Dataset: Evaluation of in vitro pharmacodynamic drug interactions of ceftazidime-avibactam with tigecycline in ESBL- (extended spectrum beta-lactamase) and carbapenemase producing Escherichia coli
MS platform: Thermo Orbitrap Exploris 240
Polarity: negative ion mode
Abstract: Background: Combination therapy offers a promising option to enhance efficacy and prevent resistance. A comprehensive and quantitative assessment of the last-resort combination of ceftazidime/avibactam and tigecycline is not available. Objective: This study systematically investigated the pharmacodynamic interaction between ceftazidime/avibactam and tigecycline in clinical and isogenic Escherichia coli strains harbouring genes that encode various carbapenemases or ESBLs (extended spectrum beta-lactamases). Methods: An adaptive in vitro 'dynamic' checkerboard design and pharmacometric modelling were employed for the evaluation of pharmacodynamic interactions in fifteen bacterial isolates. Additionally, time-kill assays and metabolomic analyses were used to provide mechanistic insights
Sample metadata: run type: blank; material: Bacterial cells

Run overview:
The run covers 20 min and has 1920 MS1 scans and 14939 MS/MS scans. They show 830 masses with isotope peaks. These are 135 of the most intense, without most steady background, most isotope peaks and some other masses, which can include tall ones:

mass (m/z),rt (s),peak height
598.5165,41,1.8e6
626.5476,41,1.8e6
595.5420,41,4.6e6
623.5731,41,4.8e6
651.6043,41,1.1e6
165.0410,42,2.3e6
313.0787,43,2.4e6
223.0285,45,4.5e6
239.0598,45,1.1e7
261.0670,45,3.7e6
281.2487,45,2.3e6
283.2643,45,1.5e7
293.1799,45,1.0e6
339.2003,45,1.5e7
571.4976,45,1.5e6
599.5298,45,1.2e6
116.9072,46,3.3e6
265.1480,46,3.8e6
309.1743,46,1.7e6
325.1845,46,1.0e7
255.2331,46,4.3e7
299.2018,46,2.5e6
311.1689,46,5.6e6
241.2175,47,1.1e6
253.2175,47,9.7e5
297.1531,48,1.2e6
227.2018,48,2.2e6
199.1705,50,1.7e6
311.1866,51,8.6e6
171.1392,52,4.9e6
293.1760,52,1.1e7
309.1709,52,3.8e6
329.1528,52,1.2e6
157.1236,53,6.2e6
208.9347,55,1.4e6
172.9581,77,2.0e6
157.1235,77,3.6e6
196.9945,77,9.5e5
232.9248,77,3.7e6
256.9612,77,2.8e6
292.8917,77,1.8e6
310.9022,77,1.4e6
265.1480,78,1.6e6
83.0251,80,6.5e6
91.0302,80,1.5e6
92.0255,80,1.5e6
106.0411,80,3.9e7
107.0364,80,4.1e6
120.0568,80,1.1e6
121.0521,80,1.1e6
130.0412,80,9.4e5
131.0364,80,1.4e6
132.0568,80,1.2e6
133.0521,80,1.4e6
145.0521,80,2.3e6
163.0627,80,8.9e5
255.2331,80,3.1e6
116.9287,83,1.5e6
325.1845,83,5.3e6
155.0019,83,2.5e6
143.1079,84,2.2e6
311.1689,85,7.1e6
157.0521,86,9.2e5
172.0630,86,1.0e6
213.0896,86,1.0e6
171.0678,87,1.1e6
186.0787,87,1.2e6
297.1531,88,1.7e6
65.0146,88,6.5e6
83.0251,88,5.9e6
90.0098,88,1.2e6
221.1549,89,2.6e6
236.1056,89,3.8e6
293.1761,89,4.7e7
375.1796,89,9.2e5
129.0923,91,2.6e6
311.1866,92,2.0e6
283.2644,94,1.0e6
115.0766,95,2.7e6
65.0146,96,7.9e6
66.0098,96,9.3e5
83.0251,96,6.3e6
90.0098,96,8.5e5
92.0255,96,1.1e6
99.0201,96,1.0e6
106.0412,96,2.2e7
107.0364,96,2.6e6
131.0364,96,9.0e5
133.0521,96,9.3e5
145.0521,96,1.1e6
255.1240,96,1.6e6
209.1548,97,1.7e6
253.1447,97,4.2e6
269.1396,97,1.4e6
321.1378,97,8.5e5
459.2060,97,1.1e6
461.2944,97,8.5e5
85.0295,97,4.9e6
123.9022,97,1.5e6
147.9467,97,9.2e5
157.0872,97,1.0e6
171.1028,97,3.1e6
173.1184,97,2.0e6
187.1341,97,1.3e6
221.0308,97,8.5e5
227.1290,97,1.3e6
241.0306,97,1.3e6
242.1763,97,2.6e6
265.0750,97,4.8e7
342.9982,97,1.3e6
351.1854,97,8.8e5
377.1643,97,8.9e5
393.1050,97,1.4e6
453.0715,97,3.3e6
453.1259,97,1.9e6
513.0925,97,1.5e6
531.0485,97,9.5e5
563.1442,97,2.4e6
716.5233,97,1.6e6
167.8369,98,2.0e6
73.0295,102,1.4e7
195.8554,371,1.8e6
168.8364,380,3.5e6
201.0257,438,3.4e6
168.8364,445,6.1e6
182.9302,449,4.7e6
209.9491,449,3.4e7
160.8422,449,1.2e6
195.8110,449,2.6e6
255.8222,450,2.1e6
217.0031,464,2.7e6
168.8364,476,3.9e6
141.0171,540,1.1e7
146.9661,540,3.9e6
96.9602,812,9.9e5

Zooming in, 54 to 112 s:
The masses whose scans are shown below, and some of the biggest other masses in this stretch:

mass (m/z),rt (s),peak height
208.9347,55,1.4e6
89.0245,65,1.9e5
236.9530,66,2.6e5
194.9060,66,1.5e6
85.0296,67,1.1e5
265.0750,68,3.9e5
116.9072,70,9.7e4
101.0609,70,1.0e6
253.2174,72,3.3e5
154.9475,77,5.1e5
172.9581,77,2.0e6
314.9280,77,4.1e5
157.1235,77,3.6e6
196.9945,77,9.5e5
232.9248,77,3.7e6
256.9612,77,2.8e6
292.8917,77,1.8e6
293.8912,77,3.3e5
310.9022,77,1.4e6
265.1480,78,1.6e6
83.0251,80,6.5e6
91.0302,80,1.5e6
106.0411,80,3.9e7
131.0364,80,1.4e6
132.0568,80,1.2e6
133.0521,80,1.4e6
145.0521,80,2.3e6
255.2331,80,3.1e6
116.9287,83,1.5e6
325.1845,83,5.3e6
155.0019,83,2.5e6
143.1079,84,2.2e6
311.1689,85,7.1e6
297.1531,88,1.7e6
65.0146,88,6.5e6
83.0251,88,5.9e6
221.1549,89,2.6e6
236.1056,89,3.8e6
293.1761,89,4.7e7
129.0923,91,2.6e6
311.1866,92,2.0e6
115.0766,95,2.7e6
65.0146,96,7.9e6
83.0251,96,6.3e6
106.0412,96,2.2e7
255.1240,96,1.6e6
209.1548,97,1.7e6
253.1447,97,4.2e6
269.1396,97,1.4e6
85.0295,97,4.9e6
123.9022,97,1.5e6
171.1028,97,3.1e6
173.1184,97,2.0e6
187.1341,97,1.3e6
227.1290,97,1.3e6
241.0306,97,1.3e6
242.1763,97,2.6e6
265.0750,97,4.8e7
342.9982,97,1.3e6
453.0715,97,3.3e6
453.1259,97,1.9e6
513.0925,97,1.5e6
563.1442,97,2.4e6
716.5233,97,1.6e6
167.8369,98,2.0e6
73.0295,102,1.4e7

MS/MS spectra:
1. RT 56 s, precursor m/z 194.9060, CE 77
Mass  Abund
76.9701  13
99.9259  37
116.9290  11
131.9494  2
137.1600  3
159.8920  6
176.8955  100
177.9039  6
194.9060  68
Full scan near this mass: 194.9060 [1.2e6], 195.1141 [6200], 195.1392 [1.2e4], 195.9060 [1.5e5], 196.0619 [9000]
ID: Reads as inorganic or metal-containing ion.

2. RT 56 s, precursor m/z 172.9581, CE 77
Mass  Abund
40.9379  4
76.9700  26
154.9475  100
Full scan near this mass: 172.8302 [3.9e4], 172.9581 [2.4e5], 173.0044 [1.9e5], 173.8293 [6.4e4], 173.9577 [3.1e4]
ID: Tentative composition C2H5O5S2-. A better scan would help confirm this. The spectrum may be mixed.
Assigned peaks:
76.9700: CHO2S-
154.9475: C2H3O4S2-

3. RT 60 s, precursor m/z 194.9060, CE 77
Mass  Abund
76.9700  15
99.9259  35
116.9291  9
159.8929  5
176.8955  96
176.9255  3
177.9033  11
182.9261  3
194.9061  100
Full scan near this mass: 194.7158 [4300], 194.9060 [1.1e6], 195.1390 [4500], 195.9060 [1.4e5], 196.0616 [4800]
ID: Reads as inorganic or metal-containing ion.

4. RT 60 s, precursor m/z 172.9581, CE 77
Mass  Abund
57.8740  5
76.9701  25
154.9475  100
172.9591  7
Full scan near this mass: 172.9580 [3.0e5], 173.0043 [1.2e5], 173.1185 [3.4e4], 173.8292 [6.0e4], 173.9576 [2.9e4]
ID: Tentative composition C2H5O5S2-. A better scan would help confirm this.
Assigned peaks:
76.9701: CHO2S-
154.9475: C2H3O4S2-
172.9591: precursor

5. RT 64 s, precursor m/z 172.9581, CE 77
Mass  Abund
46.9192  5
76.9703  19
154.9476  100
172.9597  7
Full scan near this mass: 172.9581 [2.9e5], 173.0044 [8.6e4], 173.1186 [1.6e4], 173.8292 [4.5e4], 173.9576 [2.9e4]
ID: Reads as inorganic or metal-containing ion.

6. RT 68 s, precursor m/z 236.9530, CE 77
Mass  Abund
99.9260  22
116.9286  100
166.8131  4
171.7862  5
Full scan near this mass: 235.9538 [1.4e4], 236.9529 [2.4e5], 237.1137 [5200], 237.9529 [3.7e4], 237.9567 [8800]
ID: Reads as inorganic or metal-containing ion.

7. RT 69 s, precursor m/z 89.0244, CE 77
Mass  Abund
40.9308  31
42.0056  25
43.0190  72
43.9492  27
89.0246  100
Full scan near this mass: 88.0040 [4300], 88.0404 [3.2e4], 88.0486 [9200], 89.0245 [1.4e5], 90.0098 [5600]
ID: Ion formula C3H5O3-; adduct and structure open.

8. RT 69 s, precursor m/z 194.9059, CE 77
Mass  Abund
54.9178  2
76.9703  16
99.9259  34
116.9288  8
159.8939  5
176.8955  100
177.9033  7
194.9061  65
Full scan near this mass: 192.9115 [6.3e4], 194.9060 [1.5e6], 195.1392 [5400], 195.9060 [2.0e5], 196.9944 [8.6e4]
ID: Reads as inorganic or metal-containing ion.

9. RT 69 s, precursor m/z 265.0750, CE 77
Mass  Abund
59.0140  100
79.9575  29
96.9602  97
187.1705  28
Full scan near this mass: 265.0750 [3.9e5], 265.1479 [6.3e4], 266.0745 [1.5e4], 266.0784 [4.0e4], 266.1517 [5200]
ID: Ion formula C10H17O6S-; adduct and structure open. A better scan would help confirm this.
Assigned peaks:
59.0140: C2H3O2-
96.9602: HO4S-

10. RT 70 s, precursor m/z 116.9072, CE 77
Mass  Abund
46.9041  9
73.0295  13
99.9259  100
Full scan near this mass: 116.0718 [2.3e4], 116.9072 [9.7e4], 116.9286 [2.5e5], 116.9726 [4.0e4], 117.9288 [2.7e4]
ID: Ion formula CCl3-; adduct and structure open. The spectrum may be mixed.

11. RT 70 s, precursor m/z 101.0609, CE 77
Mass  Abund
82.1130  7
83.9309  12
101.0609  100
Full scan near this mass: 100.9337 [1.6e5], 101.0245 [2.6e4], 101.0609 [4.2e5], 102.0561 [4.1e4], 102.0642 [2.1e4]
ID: Ion formula C5H9O2-; adduct and structure open. A better scan would help confirm this.

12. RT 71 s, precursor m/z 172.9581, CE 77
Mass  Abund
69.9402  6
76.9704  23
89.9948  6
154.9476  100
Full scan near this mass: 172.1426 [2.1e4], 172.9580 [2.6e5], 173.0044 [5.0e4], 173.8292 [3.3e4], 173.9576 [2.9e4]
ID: Tentative composition C2H5O5S2-. A better scan would help confirm this.
Assigned peaks:
76.9704: CHO2S-
154.9476: C2H3O4S2-

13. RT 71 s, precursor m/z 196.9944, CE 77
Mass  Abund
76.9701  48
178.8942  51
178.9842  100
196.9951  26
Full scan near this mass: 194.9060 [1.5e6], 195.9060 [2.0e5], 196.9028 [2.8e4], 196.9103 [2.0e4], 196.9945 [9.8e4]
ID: Reads as inorganic or metal-containing ion. A better scan would help confirm this.

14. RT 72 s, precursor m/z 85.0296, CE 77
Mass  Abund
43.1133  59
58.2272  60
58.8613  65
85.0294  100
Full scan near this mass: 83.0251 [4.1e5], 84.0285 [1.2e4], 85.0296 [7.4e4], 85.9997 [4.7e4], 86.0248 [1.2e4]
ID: Tentative composition C4H5O2-. May be an in-source fragment. Some main peaks are unassigned, so the spectrum may be mixed.

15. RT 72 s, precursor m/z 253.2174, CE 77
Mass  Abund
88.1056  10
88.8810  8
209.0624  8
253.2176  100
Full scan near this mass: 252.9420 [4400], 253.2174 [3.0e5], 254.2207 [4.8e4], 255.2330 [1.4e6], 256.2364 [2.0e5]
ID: Ion formula C16H29O2-; adduct and structure open. A better scan would help confirm this.

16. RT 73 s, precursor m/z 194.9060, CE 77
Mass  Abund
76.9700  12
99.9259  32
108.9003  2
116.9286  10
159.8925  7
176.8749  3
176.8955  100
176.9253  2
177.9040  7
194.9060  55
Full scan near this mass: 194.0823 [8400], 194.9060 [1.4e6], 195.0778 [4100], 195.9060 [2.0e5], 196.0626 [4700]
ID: Reads as inorganic or metal-containing ion.

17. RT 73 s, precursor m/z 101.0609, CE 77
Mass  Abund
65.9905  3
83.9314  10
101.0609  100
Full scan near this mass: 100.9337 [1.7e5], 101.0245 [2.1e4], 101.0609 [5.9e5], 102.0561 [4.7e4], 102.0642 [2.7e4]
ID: Ion formula C5H9O2-; adduct and structure open. A better scan would help confirm this.

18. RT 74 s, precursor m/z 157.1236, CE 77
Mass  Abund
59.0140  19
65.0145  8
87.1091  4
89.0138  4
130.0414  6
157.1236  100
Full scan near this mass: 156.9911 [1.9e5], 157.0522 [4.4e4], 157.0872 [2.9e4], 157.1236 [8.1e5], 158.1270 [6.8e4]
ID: Likely formula C9H18O2 ([M-H]-, ion C9H17O2-).

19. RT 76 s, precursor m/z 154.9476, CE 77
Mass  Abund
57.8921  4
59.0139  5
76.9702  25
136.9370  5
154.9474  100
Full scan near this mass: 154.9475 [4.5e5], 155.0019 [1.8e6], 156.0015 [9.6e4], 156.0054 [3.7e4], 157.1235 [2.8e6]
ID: Appears at about the same time as scan 12, whose fragments include this mass, so it may be a piece broken off in the ion source. Going by this scan only: Tentative composition C2H3O4S2-. A better scan would help confirm this. The spectrum may be mixed.
Assigned peaks:
59.0139: C2H3O2-
76.9702: CHO2S-
136.9370: C2HO3S2-
154.9474: precursor

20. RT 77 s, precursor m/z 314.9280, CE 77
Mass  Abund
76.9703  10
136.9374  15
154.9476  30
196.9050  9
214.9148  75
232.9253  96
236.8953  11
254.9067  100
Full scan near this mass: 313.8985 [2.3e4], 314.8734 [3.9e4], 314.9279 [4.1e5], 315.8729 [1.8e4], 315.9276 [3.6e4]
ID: Reads as inorganic or metal-containing ion.

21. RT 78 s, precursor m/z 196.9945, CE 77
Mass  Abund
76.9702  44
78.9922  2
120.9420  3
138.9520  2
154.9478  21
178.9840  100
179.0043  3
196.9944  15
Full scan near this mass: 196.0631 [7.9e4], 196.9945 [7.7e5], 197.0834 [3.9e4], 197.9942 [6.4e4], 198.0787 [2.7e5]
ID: Reads as inorganic or metal-containing ion.

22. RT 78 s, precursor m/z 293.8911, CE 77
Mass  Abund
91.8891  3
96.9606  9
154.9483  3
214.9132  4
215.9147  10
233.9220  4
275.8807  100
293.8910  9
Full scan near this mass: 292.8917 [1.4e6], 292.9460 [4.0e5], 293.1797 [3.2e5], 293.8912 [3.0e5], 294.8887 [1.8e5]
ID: Reads as inorganic or metal-containing ion.

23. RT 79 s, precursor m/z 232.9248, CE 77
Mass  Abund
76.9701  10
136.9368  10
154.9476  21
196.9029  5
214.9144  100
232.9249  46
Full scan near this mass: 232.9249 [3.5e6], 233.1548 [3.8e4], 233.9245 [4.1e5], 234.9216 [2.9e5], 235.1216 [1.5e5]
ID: Reads as inorganic or metal-containing ion.

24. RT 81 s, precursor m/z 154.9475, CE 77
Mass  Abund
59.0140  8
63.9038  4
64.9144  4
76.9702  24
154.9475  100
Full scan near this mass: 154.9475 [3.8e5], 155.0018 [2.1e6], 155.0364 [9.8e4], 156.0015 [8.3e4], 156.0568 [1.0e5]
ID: Comes out with scan 12, whose fragments include this mass, so it may be a piece formed before the scan. Without that clue: Tentative composition C2H3O4S2-. The spectrum may be mixed.
Assigned peaks:
59.0140: C2H3O2-
76.9702: CHO2S-
154.9475: precursor

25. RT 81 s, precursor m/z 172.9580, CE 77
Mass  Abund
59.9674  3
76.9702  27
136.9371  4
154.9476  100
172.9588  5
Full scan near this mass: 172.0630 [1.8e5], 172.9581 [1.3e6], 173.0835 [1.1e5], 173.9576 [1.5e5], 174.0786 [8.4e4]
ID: Tentative composition C2H5O5S2-. A better scan would help confirm this.
Assigned peaks:
76.9702: CHO2S-
136.9371: C2HO3S2-
154.9476: C2H3O4S2-
172.9588: precursor

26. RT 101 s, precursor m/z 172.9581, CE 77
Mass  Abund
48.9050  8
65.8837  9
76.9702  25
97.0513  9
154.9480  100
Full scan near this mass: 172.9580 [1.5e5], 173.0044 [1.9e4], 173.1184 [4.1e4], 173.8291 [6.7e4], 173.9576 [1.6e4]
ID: Tentative composition C2H5O5S2-. A better scan would help confirm this.
Assigned peaks:
76.9702: CHO2S-
154.9480: C2H3O4S2-

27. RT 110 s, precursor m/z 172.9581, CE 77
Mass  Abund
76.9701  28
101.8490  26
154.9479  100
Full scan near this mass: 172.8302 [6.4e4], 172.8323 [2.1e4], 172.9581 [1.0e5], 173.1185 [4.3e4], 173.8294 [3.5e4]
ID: Tentative composition C2H5O5S2-. The spectrum may be mixed.
Assigned peaks:
76.9701: CHO2S-
154.9479: C2H3O4S2-

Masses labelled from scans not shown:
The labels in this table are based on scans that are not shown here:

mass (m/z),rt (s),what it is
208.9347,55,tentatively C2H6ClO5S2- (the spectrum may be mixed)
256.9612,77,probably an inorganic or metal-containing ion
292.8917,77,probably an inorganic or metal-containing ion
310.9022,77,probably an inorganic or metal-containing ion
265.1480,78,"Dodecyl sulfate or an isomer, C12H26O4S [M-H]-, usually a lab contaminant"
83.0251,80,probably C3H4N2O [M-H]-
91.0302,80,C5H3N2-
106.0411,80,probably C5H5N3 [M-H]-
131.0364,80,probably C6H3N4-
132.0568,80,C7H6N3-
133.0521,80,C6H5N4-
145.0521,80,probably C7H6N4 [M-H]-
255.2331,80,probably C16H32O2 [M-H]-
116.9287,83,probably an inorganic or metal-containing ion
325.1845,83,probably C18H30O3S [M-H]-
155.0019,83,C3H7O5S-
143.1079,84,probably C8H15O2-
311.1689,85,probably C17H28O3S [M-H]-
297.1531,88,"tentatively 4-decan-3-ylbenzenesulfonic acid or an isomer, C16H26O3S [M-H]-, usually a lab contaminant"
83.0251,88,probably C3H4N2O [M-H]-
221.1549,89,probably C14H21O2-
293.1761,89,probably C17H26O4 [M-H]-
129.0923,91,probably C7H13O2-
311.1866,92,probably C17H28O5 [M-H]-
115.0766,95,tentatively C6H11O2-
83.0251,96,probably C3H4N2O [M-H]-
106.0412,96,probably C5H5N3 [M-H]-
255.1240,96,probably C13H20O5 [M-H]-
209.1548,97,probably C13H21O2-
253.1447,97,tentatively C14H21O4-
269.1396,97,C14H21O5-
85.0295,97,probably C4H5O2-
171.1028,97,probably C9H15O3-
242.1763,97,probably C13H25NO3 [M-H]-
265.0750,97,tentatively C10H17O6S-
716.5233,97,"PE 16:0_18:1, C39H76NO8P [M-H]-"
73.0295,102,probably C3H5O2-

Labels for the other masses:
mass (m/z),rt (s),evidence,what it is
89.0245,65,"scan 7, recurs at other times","probably C3H5O3- (perhaps background, or a peak's tail)"
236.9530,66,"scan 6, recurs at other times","probably an inorganic or metal-containing ion (perhaps background, or a peak's tail)"
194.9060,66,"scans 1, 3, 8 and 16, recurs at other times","probably an inorganic or metal-containing ion (perhaps background, or a peak's tail)"
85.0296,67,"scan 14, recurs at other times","tentatively C4H5O2- (the spectrum may be mixed) (perhaps background, or a peak's tail)"
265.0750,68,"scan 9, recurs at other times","probably C10H17O6S- (perhaps background, or a peak's tail)"
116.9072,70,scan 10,probably CCl3- (the spectrum may be mixed)
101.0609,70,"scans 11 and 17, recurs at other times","probably C5H9O2- (perhaps background, or a peak's tail)"
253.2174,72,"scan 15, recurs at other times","probably C16H29O2- (perhaps background, or a peak's tail)"
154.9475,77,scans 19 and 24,tentatively C2H3O4S2- (the spectrum may be mixed)
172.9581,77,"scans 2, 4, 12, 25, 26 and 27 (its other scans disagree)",tentatively C2H5O5S2- (the spectrum may be mixed)
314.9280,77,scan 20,probably an inorganic or metal-containing ion
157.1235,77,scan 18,probably C9H18O2 [M-H]-
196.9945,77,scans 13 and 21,probably an inorganic or metal-containing ion
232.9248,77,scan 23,probably an inorganic or metal-containing ion
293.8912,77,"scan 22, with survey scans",probably an isotope peak of 292.8917
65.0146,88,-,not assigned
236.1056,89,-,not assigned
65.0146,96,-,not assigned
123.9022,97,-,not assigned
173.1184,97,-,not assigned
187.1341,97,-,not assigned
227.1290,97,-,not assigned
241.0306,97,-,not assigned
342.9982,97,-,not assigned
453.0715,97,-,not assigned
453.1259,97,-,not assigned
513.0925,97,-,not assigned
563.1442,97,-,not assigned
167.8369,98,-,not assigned